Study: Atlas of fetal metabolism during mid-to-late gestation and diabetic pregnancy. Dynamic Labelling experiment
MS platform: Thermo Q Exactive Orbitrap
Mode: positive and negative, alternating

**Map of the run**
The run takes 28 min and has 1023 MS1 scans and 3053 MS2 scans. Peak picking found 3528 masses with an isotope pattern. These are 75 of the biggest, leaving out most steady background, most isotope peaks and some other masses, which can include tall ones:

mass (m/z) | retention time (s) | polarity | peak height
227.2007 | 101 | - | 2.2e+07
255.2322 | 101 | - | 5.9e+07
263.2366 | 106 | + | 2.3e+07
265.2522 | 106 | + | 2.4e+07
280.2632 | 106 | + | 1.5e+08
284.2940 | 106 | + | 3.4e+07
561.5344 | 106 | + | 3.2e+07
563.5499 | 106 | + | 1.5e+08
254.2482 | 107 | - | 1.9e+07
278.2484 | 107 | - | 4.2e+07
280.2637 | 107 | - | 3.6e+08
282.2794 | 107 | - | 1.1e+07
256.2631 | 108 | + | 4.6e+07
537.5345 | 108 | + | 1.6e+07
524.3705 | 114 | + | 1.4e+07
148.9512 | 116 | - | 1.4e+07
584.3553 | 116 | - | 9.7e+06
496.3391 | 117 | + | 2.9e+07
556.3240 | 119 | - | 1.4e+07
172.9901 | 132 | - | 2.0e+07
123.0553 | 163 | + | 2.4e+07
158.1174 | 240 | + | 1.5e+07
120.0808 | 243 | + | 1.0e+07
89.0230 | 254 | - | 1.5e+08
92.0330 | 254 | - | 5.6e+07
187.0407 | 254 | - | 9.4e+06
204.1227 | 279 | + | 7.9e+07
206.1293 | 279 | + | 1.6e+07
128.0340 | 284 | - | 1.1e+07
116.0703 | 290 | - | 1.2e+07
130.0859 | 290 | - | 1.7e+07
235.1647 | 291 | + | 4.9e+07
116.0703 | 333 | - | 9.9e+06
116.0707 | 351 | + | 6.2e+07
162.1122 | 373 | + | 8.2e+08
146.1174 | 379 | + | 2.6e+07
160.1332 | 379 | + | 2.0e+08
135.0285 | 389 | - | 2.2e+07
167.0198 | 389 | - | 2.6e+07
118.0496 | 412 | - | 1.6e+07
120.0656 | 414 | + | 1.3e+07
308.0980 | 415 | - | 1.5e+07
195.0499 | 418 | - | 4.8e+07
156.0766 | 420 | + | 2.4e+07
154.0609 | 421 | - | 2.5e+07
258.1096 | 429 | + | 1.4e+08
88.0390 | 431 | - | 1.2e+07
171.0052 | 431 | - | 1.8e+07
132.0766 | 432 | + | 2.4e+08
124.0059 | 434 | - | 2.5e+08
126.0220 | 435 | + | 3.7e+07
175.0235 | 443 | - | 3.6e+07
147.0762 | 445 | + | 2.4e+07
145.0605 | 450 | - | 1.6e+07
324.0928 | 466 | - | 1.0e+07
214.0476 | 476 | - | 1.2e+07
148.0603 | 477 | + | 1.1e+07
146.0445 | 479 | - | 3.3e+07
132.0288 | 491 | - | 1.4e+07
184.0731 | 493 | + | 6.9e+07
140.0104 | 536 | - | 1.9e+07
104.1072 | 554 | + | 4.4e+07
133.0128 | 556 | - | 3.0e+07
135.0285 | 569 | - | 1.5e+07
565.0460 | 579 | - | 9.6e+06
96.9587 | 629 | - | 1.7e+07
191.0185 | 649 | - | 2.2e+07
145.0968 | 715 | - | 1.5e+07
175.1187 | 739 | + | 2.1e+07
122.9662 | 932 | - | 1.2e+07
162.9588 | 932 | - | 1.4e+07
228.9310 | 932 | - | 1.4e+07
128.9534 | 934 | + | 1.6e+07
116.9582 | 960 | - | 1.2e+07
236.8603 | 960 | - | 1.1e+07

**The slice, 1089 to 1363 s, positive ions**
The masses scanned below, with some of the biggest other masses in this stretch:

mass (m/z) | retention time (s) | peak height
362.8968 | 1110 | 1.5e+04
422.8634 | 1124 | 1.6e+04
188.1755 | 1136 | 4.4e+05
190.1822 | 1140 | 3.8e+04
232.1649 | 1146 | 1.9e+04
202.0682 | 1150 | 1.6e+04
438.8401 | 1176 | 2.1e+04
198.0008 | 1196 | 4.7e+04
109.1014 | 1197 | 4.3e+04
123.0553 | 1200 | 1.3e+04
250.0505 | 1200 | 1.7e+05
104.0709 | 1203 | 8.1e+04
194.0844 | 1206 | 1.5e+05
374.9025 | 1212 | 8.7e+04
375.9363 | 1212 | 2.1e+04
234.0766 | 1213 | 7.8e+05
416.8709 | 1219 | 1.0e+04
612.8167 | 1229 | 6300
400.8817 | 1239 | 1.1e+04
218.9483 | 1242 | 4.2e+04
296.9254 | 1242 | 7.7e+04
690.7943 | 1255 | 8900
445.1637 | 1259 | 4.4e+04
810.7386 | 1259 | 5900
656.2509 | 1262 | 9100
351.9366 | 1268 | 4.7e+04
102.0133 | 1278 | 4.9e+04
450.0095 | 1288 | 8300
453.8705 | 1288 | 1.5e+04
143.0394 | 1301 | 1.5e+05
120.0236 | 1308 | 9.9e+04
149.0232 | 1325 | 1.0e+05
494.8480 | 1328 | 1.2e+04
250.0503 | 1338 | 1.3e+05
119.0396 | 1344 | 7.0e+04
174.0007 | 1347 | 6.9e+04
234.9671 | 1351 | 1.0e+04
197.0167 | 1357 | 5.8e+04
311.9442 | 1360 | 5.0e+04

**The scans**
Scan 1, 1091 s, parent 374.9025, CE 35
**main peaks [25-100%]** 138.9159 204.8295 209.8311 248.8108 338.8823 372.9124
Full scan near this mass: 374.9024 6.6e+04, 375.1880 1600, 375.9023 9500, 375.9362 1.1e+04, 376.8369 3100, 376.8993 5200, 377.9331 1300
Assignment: Likely inorganic or metal-containing ion.

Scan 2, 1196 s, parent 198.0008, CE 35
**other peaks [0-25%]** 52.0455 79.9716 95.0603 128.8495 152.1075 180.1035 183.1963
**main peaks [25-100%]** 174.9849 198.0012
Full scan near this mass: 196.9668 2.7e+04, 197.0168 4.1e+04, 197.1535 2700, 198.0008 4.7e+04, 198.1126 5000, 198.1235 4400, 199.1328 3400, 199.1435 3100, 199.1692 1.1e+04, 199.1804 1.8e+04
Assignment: Likely inorganic or metal-containing ion. A better scan would help confirm this.

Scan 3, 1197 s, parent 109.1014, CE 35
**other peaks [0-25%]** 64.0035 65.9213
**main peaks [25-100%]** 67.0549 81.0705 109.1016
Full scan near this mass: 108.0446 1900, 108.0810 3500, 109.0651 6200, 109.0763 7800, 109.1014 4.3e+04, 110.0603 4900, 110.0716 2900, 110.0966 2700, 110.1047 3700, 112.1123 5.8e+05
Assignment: Best ion formula, uncertain: C8H13+.
Assigned peaks: m/z 109.1016 C8H13+ (precursor); m/z 81.0705 C6H9+ (C2H4 lost); m/z 67.0549 C5H7+ (C3H6 lost)

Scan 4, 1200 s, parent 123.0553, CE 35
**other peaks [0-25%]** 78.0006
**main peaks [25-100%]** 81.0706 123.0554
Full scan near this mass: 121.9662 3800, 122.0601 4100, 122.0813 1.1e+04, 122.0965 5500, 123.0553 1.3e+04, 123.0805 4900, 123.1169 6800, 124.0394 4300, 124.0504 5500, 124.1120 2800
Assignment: Ion formula C6H7N2O+; adduct and structure open. A better scan would help confirm this. The spectrum may be mixed.

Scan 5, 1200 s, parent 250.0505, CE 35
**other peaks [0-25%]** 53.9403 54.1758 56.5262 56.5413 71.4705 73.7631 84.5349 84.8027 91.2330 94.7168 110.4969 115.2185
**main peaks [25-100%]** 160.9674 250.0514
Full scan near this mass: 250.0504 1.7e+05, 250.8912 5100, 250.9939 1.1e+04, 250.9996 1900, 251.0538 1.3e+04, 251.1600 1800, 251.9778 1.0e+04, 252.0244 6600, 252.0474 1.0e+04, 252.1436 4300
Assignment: Ion formula C7H17KNO4S+; adduct and structure open. Another ion of the same compound would help confirm this. Much of the strong signal is not assigned to this ion.

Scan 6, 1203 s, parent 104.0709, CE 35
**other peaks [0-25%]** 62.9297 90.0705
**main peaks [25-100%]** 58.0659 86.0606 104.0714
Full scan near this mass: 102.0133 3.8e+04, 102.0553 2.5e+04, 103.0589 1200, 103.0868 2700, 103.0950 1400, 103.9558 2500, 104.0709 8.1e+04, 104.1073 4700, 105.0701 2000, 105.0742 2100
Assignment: Best ion formula, uncertain: C4H10NO2+.
Assigned peaks: m/z 104.0714 C4H10NO2+ (precursor); m/z 86.0606 C4H8NO+ (H2O lost); m/z 58.0659 C3H8N+ (CH2O2 lost)
Ranked candidates for C4H9NO2 [M+H]+: 3-amino-1-hydroxybutan-2-one, CC(N)C(=O)CO 0.07; 2-(hydroxymethylamino)propanal, CC(C=O)NCO 0.04; not listed 0.89

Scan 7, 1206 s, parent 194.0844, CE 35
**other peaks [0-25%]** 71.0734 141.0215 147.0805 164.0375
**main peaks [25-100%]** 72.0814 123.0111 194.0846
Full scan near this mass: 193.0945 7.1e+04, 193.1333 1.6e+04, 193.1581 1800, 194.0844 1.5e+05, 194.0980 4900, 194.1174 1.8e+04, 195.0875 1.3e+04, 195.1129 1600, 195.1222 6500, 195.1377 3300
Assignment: Best ion formula, uncertain: C7H16NO3S+.
Assigned peaks: m/z 194.0846 C7H16NO3S+ (precursor); m/z 164.0375 C5H10NO3S+ (C2H6 lost); m/z 123.0111 C3H7O3S+ (C4H9N lost); m/z 72.0814 C4H10N+ (C3H6O3S lost)

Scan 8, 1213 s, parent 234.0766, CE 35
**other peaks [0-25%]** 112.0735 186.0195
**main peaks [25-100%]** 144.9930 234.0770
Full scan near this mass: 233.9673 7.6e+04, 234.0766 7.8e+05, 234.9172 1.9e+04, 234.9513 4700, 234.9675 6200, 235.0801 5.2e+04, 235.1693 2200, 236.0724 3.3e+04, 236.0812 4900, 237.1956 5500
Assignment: [M+Na]+ of C7H17NO4S; best candidate, uncertain: C[N+](C)(CCO)CCCS(=O)(=O)[O-]. Class: Organic sulfonic acids and derivatives.
Assigned peaks: m/z 234.0770 C7H17NNaO4S+ (precursor); m/z 144.9930 C3H6NaO3S+ (C4H11NO lost); m/z 112.0735 C4H11NNaO+ (C3H6O3S lost)
Ranked candidates for C7H17NO4S [M+Na]+: C[N+](C)(CCO)CCCS(=O)(=O)[O-] 0.53; not listed 0.47

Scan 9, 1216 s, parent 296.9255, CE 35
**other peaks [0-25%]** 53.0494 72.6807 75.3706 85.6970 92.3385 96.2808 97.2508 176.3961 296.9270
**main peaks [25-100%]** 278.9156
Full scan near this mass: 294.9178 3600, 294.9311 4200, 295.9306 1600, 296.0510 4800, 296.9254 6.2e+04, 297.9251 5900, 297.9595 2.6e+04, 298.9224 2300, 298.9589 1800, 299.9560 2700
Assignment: Best ion formula, uncertain: C5H7NaO7PS2+. A better scan would help confirm this.
Assigned peaks: m/z 296.9270 C5H7NaO7PS2+ (precursor); m/z 278.9156 C5H5NaO6PS2+ (H2O lost)

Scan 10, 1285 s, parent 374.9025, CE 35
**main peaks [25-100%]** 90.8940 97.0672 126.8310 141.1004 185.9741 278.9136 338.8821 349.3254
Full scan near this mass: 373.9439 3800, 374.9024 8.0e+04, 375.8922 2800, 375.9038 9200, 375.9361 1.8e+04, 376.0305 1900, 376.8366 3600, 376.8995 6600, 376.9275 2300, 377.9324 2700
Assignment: Likely inorganic or metal-containing ion.

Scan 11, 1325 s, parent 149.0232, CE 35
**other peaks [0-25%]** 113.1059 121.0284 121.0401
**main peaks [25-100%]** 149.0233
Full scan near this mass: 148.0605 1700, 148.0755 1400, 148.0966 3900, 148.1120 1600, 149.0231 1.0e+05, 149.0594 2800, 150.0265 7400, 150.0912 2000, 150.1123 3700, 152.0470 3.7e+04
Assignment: Best ion formula, uncertain: C8H5O3+.
Assigned peaks: m/z 149.0233 C8H5O3+ (precursor); m/z 121.0284 C7H5O2+ (CO lost)

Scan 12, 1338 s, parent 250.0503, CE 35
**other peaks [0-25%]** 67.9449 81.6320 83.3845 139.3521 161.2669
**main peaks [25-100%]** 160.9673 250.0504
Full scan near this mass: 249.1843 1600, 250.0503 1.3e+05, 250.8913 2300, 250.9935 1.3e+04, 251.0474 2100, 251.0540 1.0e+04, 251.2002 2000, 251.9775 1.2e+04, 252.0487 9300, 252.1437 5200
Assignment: Ion formula C7H17KNO4S+; adduct and structure open. Another ion of the same compound would help confirm this.

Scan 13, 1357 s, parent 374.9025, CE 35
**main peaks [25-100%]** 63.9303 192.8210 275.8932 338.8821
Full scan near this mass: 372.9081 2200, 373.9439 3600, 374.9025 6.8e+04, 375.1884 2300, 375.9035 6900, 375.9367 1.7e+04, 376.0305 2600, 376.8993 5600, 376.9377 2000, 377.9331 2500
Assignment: Likely inorganic or metal-containing ion.

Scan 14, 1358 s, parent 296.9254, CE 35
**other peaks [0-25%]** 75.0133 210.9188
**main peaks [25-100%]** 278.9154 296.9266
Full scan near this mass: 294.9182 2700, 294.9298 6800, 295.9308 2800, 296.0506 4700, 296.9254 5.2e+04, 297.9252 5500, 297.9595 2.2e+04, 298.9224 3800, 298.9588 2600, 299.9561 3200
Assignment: Best ion formula, uncertain: C5H7NaO7PS2+. A better scan would help confirm this.
Assigned peaks: m/z 296.9266 C5H7NaO7PS2+ (precursor); m/z 278.9154 C5H5NaO6PS2+ (H2O lost)

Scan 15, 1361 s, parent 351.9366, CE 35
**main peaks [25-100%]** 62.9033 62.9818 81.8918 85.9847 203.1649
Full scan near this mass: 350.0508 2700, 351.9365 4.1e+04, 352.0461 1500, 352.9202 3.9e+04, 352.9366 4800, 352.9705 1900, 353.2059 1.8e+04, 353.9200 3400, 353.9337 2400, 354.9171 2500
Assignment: Likely inorganic or metal-containing ion.

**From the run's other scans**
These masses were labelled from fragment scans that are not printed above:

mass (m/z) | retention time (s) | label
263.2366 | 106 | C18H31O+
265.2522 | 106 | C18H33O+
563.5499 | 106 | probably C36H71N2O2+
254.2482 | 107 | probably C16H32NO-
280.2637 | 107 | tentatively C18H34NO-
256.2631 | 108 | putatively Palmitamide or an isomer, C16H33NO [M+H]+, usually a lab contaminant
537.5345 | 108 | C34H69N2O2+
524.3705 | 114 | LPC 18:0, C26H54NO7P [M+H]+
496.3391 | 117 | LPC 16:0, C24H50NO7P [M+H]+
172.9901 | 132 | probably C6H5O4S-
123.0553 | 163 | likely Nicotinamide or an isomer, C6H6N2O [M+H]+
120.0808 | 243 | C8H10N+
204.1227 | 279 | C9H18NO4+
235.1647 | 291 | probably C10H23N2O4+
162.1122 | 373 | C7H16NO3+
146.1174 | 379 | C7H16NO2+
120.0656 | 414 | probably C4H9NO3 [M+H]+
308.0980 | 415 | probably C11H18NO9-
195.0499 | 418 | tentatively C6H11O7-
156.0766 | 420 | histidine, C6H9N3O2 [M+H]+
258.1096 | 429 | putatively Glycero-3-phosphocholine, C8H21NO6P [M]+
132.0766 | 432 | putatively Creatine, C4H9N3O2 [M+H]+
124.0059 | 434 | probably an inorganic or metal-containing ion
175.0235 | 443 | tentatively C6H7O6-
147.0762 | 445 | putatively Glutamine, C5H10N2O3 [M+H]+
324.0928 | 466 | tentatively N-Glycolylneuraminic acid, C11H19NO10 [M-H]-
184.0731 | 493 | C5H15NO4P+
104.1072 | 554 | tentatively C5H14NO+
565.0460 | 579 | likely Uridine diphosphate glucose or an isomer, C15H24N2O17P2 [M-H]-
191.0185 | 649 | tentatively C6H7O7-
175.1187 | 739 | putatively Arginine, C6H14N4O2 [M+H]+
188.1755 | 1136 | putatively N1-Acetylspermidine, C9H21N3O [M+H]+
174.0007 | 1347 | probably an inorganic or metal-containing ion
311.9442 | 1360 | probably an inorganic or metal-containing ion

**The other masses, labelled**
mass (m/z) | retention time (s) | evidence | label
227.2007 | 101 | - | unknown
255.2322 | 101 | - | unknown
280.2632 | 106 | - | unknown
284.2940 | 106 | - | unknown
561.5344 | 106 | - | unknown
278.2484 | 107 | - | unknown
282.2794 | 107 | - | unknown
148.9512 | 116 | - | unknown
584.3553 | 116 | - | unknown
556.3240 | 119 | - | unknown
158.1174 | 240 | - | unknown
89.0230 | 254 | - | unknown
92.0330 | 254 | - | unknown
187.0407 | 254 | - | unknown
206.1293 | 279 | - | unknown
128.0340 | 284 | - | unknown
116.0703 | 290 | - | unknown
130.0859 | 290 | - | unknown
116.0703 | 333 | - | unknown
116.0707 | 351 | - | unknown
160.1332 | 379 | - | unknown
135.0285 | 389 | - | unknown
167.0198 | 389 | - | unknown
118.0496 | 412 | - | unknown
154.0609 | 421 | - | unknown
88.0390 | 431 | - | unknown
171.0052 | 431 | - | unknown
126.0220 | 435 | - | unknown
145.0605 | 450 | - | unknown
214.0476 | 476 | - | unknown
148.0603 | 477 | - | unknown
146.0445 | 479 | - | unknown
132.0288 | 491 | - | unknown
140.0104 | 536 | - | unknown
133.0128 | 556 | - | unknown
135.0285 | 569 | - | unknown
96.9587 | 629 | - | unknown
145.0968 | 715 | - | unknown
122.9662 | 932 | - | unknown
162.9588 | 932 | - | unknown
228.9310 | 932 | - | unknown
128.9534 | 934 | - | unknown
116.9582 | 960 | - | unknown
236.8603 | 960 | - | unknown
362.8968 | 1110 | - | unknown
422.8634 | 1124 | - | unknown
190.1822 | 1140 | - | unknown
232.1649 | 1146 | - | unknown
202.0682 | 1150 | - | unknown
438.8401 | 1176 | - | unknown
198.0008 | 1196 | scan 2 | probably an inorganic or metal-containing ion
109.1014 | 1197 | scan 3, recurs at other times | tentatively C8H13+ (perhaps background, or a peak's tail)
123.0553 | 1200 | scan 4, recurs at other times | probably C6H7N2O+ (the spectrum may be mixed) (perhaps background, or a peak's tail)
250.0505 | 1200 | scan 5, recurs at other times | probably C7H17KNO4S+ (the spectrum may be mixed) (perhaps background, or a peak's tail)
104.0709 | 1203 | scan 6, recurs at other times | tentatively C4H10NO2+ (perhaps background, or a peak's tail)
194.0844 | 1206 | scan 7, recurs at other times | tentatively C7H16NO3S+ (perhaps background, or a peak's tail)
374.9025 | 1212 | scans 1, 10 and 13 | probably an inorganic or metal-containing ion
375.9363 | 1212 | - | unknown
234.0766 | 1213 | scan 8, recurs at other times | tentatively C[N+](C)(CCO)CCCS(=O)(=O)[O-], C7H17NO4S [M+Na]+, usually a lab contaminant (perhaps background, or a peak's tail)
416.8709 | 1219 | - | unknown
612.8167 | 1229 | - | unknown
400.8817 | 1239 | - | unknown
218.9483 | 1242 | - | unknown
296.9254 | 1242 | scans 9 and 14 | tentatively C5H7NaO7PS2+
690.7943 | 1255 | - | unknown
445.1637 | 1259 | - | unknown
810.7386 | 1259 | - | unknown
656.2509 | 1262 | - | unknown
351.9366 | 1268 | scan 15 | probably an inorganic or metal-containing ion
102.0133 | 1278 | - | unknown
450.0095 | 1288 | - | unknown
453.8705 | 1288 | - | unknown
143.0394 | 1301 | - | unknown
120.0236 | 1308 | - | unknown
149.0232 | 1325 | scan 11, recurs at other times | tentatively C8H5O3+ (perhaps background, or a peak's tail)
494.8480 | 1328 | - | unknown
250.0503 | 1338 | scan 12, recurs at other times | probably C7H17KNO4S+ (perhaps background, or a peak's tail)
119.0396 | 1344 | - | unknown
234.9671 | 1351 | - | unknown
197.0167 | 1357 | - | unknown